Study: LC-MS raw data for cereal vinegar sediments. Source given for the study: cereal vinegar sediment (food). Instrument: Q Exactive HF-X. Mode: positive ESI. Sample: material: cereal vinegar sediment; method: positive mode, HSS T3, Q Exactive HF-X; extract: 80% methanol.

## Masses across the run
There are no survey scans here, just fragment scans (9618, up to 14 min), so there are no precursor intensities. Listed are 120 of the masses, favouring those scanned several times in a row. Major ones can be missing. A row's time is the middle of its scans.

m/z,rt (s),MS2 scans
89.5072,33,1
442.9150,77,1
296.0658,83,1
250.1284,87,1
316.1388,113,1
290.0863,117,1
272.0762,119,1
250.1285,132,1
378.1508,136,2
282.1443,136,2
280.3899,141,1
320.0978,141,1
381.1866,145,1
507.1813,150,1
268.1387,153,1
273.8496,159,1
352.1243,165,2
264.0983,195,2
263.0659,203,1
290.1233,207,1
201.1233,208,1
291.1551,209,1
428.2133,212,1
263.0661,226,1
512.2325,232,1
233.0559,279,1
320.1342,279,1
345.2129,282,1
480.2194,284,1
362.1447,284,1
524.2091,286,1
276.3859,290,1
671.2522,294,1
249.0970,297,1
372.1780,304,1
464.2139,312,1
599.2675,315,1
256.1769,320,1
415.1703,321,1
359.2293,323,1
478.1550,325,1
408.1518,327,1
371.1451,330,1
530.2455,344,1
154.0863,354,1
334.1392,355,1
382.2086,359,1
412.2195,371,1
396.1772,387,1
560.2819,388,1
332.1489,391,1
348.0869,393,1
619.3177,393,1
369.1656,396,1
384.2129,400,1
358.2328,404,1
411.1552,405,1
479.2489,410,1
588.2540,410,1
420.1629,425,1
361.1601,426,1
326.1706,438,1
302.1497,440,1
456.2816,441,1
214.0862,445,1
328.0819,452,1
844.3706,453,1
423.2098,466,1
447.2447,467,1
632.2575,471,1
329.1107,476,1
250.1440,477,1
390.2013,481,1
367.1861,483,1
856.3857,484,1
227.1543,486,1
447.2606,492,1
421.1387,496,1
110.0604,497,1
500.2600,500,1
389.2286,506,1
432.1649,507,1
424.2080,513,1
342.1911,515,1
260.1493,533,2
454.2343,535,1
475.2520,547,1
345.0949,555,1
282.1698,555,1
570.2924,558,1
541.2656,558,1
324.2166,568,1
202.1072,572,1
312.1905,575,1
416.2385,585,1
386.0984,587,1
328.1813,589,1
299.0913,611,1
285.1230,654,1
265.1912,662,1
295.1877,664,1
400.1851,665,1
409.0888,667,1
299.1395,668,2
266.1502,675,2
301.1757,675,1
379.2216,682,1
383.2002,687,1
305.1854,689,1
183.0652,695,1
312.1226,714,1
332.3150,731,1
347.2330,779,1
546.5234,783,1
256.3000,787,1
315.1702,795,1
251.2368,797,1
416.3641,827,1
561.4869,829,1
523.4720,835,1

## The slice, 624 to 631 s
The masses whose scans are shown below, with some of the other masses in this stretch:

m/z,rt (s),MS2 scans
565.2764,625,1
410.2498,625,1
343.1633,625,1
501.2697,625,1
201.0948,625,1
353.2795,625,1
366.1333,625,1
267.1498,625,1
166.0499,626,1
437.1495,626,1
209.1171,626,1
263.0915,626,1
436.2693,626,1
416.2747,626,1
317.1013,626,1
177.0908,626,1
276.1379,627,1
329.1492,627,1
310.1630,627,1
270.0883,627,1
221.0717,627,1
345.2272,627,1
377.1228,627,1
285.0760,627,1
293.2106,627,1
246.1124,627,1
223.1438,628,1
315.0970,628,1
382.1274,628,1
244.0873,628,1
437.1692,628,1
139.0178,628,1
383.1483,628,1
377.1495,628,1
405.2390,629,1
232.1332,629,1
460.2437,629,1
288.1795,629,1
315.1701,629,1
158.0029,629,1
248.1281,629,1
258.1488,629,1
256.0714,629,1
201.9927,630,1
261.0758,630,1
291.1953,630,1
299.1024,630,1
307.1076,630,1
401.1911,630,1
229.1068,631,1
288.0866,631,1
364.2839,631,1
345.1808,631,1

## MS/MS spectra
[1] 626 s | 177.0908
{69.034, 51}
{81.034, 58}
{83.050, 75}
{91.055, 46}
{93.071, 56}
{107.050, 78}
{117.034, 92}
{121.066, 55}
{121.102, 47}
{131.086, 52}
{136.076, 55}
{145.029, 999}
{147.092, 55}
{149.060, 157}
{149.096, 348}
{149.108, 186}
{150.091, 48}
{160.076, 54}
Best ion formula, uncertain: C11H13O2+.

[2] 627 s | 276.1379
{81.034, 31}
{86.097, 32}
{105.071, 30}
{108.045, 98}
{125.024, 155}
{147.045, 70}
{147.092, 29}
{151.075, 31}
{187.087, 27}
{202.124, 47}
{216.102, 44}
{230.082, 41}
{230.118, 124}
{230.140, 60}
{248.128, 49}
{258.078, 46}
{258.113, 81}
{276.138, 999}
Small ions: 108.045 C6H6NO+, 105.071 C8H9+, 86.097 C5H12N+, 81.034 C5H5O+. Possible markers: 86.097 (leucine or isoleucine immonium).

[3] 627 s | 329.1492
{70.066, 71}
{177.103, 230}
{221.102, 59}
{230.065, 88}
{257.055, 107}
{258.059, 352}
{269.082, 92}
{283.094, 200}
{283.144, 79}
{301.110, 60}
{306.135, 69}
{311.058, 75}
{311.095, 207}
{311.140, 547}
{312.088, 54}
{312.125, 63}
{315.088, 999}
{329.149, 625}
Neutral losses: H2O to 311.140. Small ions: 70.066 C4H8N+.

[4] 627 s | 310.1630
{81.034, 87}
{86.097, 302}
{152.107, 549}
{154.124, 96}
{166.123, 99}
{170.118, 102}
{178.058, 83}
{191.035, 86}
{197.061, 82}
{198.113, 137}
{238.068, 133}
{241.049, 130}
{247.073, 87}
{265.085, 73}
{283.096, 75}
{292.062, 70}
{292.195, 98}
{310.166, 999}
Small ions: 170.118 C9H16NO2+, 166.123 C10H16NO+, 154.124 C9H16NO+, 86.097 C5H12N+, 81.034 C5H5O+. Possible markers: 86.097 (leucine or isoleucine immonium).

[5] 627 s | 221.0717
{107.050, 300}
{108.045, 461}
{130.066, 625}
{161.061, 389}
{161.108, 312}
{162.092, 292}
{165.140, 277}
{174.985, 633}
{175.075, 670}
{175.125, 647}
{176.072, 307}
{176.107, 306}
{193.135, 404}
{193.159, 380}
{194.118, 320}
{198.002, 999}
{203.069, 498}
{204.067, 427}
Small ions: 107.050 C7H7O+.

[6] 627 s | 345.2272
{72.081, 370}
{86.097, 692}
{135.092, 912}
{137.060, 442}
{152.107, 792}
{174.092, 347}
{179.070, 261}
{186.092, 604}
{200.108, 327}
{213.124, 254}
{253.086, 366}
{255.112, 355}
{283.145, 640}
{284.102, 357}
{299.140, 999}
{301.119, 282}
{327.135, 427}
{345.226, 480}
Small ions: 135.092 C8H11N2+, 86.097 C5H12N+, 72.081 C4H10N+. Possible markers: 86.097 (leucine or isoleucine immonium).

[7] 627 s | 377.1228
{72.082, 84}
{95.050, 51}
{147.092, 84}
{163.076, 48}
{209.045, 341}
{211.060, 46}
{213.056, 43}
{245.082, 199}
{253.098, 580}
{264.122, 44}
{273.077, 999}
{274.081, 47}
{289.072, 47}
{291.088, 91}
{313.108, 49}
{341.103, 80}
Ion C19H21O8+, likely [M+H]+ of C19H20O8; structure open. Estimated probability 0.86.
Peaks:
95.050 C6H7O+
163.076 C10H11O2+
209.045 C10H9O5+ (loss of C9H12O3)
211.060 C10H11O5+ (loss of C9H10O3)
213.056 C13H9O3+ (loss of C6H12O5)
245.082 C14H13O4+ (loss of C5H8O4)
273.077 C15H13O5+ (loss of C4H8O3)
289.072 C15H13O6+ (loss of C4H8O2)
291.088 C15H15O6+ (loss of C4H6O2)
313.108 C18H17O5+ (loss of CH2O2 + H2O)
341.103 C19H17O6+ (loss of 2 H2O)

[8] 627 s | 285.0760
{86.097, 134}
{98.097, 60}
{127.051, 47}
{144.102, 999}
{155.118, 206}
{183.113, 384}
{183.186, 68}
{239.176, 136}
Small ions: 144.102 C7H14NO2+, 98.097 C6H12N+, 86.097 C5H12N+.

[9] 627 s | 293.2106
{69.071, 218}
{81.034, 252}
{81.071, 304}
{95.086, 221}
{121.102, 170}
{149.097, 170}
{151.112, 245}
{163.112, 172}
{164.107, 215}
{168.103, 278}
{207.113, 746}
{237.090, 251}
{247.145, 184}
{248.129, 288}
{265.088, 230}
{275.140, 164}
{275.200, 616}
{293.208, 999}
Neutral losses: H2O to 275.200. Small ions: 163.112 C11H15O+, 151.112 C10H15O+, 149.097 C10H13O+, 121.102 C9H13+, 95.086 C7H11+, 81.071 C6H9+, 81.034 C5H5O+, 69.071 C5H9+.

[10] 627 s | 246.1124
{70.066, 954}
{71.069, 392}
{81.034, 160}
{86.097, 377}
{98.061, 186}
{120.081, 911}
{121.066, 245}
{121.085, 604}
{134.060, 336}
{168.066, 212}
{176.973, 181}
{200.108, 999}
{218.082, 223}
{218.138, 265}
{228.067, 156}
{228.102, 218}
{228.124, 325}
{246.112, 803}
The ion is C14H16NO3+. Estimated probability 0.99.
Peaks:
70.066 C4H8N+ (loss of C10H8O3)
81.034 C5H5O+ (loss of C9H11NO2)
98.061 C5H8NO+ (loss of C9H8O2)
120.081 C8H10N+ (loss of C6H6O3)
121.066 C8H9O+ (loss of C6H7NO2)
134.060 C8H8NO+ (loss of C6H8O2)
168.066 C8H10NO3+ (loss of C6H6)
200.108 C13H14NO+ (loss of CH2O2)
218.082 C12H12NO3+ (loss of C2H4)
228.102 C14H14NO2+ (loss of H2O)
246.112 C14H16NO3+ (precursor)

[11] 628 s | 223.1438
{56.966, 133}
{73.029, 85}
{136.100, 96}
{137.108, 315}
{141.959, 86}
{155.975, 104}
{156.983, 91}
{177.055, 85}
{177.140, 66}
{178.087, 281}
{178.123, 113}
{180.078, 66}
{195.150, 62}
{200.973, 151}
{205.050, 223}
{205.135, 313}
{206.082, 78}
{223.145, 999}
Best ion formula, uncertain: C12H19N2O2+. Estimated probability 0.82.
Peaks:
73.029 C3H5O2+ (loss of C9H14N2)
136.100 C8H12N2+•
137.108 C8H13N2+ (loss of C4H6O2)
177.140 C11H17N2+ (loss of CH2O2)
178.087 C10H12NO2+ (loss of C2H7N)
178.123 C11H16NO+ (loss of CH3NO)
195.150 C11H19N2O+ (loss of CO)
205.135 C12H17N2O+ (loss of H2O)
223.145 C12H19N2O2+ (precursor)

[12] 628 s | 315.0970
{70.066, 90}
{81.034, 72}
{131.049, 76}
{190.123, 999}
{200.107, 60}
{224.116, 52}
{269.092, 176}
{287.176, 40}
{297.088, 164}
Neutral losses: H2O to 297.088, CH2O2 to 269.092. Small ions: 81.034 C5H5O+, 70.066 C4H8N+.

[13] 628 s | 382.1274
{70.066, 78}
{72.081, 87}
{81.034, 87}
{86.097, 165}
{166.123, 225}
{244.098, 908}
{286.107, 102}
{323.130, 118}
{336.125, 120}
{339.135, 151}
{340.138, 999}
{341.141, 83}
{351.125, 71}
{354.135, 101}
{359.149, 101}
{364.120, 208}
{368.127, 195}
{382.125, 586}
Neutral losses: CO to 354.135, CH2O2 to 336.125. Small ions: 166.123 C10H16NO+, 86.097 C5H12N+, 81.034 C5H5O+, 72.081 C4H10N+, 70.066 C4H8N+. Possible markers: 86.097 (leucine or isoleucine immonium).

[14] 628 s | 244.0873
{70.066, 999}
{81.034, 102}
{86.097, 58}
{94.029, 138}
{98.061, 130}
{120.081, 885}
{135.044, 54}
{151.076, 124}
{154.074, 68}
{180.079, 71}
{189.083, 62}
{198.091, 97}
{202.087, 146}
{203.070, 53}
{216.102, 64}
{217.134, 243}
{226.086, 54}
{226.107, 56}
Small ions: 151.076 C9H11O2+, 98.061 C5H8NO+, 94.029 C5H4NO+, 81.034 C5H5O+, 70.066 C4H8N+. Possible markers: 70.066 (proline immonium).

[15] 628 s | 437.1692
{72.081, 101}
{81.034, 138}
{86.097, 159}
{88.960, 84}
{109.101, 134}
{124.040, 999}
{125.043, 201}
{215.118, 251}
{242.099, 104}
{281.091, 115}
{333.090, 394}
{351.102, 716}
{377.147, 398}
Small ions: 124.040 C6H6NO2+, 109.101 C8H13+, 86.097 C5H12N+, 81.034 C5H5O+, 72.081 C4H10N+. Possible markers: 86.097 (leucine or isoleucine immonium).

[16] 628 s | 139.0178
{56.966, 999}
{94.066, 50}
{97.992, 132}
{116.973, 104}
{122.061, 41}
Likely calcium adduct ion: CaC4H7N2O+. Estimated probability 0.92.

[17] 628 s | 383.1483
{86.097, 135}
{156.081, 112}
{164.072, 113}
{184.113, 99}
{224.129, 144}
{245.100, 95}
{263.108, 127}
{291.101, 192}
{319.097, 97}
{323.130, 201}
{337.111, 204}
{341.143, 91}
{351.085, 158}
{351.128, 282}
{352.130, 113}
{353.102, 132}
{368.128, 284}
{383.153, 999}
Reads as metal adduct ion. Estimated probability 0.57.

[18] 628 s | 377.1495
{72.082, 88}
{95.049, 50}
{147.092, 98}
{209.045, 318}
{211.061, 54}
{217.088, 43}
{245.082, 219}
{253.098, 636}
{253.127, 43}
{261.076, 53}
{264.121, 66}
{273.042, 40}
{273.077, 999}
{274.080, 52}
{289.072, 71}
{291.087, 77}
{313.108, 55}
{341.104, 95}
Small ions: 147.092 C9H11N2+, 72.082 C4H10N+.

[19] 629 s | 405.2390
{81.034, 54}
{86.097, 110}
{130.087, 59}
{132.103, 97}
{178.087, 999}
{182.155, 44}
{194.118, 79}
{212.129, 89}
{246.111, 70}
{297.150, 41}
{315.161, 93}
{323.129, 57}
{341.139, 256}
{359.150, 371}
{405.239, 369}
Small ions: 132.103 C6H14NO2+, 130.087 C6H12NO2+, 86.097 C5H12N+, 81.034 C5H5O+.

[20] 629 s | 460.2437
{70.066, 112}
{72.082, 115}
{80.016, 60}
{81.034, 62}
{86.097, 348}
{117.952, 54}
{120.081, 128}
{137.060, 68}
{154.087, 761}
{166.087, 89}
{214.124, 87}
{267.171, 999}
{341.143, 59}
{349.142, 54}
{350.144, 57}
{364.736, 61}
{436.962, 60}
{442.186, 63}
Ranked ion formulas (unconfirmed): C24H34N3O6+ 0.68. Top candidate: [M+H]+ of C24H33N3O6. Assuming C24H34N3O6+: assigned ions: 349.142 C17H21N2O6+, 267.171 C14H23N2O3+, 214.124 C14H16NO+, 166.087 C9H12NO2+, 154.087 C8H12NO2+, 137.060 C8H9O2+, 120.081 C8H10N+, 86.097 C5H12N+, 81.034 C5H5O+, 72.082 C4H10N+, 70.066 C4H8N+.

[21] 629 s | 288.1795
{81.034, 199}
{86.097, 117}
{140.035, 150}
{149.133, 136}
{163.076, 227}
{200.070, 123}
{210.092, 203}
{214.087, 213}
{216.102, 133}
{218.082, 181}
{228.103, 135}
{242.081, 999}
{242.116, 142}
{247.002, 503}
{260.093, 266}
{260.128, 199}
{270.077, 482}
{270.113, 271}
Small ions: 149.133 C11H17+, 86.097 C5H12N+, 81.034 C5H5O+.

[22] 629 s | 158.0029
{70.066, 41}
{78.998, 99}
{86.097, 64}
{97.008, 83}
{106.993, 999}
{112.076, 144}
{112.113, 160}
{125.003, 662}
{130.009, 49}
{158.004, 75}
Unassigned.

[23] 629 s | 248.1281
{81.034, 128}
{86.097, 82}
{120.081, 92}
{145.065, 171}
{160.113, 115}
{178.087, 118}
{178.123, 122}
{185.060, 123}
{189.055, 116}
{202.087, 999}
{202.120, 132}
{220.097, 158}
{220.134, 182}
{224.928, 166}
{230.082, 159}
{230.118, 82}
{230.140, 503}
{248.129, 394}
The ion is C14H18NO3+. Estimated probability 1.00.
Peaks:
81.034 C5H5O+ (loss of C9H13NO2)
86.097 C5H12N+ (loss of C9H6O3)
120.081 C8H10N+ (loss of C6H8O3)
145.065 C10H9O+ (loss of C4H9NO2)
160.113 C11H14N+ (loss of C3H4O3)
178.087 C10H12NO2+ (loss of C4H6O)
178.123 C11H16NO+ (loss of C3H2O2)
185.060 C12H9O2+
189.055 C11H9O3+ (loss of C3H9N)
202.087 C12H12NO2+ (loss of C2H6O)
220.097 C12H14NO3+ (loss of C2H4)
220.134 C13H18NO2+ (loss of CO)
230.118 C14H16NO2+ (loss of H2O)
248.129 C14H18NO3+ (precursor)

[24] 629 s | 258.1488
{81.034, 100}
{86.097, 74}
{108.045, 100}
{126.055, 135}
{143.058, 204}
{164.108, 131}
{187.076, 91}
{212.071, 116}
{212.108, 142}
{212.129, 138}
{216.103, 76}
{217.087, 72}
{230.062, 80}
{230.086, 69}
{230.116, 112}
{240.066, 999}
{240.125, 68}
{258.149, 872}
Neutral losses: C2H6O to 212.108. Small ions: 164.108 C10H14NO+, 126.055 C6H8NO2+, 108.045 C6H6NO+, 86.097 C5H12N+, 81.034 C5H5O+.

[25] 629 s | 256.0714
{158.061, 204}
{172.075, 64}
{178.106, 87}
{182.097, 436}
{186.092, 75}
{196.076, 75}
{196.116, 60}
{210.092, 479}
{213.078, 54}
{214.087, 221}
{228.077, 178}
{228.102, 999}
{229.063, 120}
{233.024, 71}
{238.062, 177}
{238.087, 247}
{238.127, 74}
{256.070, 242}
Neutral losses: H2O to 238.062, CO to 228.077.

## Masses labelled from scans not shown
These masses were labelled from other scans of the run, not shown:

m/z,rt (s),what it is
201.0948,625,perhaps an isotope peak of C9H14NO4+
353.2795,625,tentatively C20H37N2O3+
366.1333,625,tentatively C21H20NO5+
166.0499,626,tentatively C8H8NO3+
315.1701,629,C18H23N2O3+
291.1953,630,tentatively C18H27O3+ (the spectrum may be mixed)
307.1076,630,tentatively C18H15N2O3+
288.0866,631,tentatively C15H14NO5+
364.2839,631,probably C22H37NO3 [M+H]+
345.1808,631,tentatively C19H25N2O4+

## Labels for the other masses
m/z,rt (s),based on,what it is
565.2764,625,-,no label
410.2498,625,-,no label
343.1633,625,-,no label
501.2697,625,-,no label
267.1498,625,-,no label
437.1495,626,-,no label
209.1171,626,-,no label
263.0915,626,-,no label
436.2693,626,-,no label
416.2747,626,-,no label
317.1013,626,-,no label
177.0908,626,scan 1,tentatively C11H13O2+
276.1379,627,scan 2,no label
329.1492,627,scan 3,no label
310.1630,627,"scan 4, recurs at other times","no label (perhaps background, or a peak's tail)"
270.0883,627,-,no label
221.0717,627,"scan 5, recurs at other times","no label (perhaps background, or a peak's tail)"
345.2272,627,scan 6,no label
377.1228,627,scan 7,probably C19H20O8 [M+H]+
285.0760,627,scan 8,no label
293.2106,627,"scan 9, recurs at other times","no label (perhaps background, or a peak's tail)"
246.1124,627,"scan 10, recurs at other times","C14H16NO3+ (perhaps background, or a peak's tail)"
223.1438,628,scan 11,tentatively C12H19N2O2+
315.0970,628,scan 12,no label
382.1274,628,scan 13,no label
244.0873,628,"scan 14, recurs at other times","no label (perhaps background, or a peak's tail)"
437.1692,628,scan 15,no label
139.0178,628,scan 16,probably a calcium adduct ion
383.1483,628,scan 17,probably a metal adduct ion
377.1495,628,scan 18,no label
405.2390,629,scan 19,no label
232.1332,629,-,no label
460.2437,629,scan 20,no label
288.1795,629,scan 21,no label
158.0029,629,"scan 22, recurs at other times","no label (perhaps background, or a peak's tail)"
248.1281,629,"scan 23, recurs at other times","C14H18NO3+ (perhaps background, or a peak's tail)"
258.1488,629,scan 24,no label
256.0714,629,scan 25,no label
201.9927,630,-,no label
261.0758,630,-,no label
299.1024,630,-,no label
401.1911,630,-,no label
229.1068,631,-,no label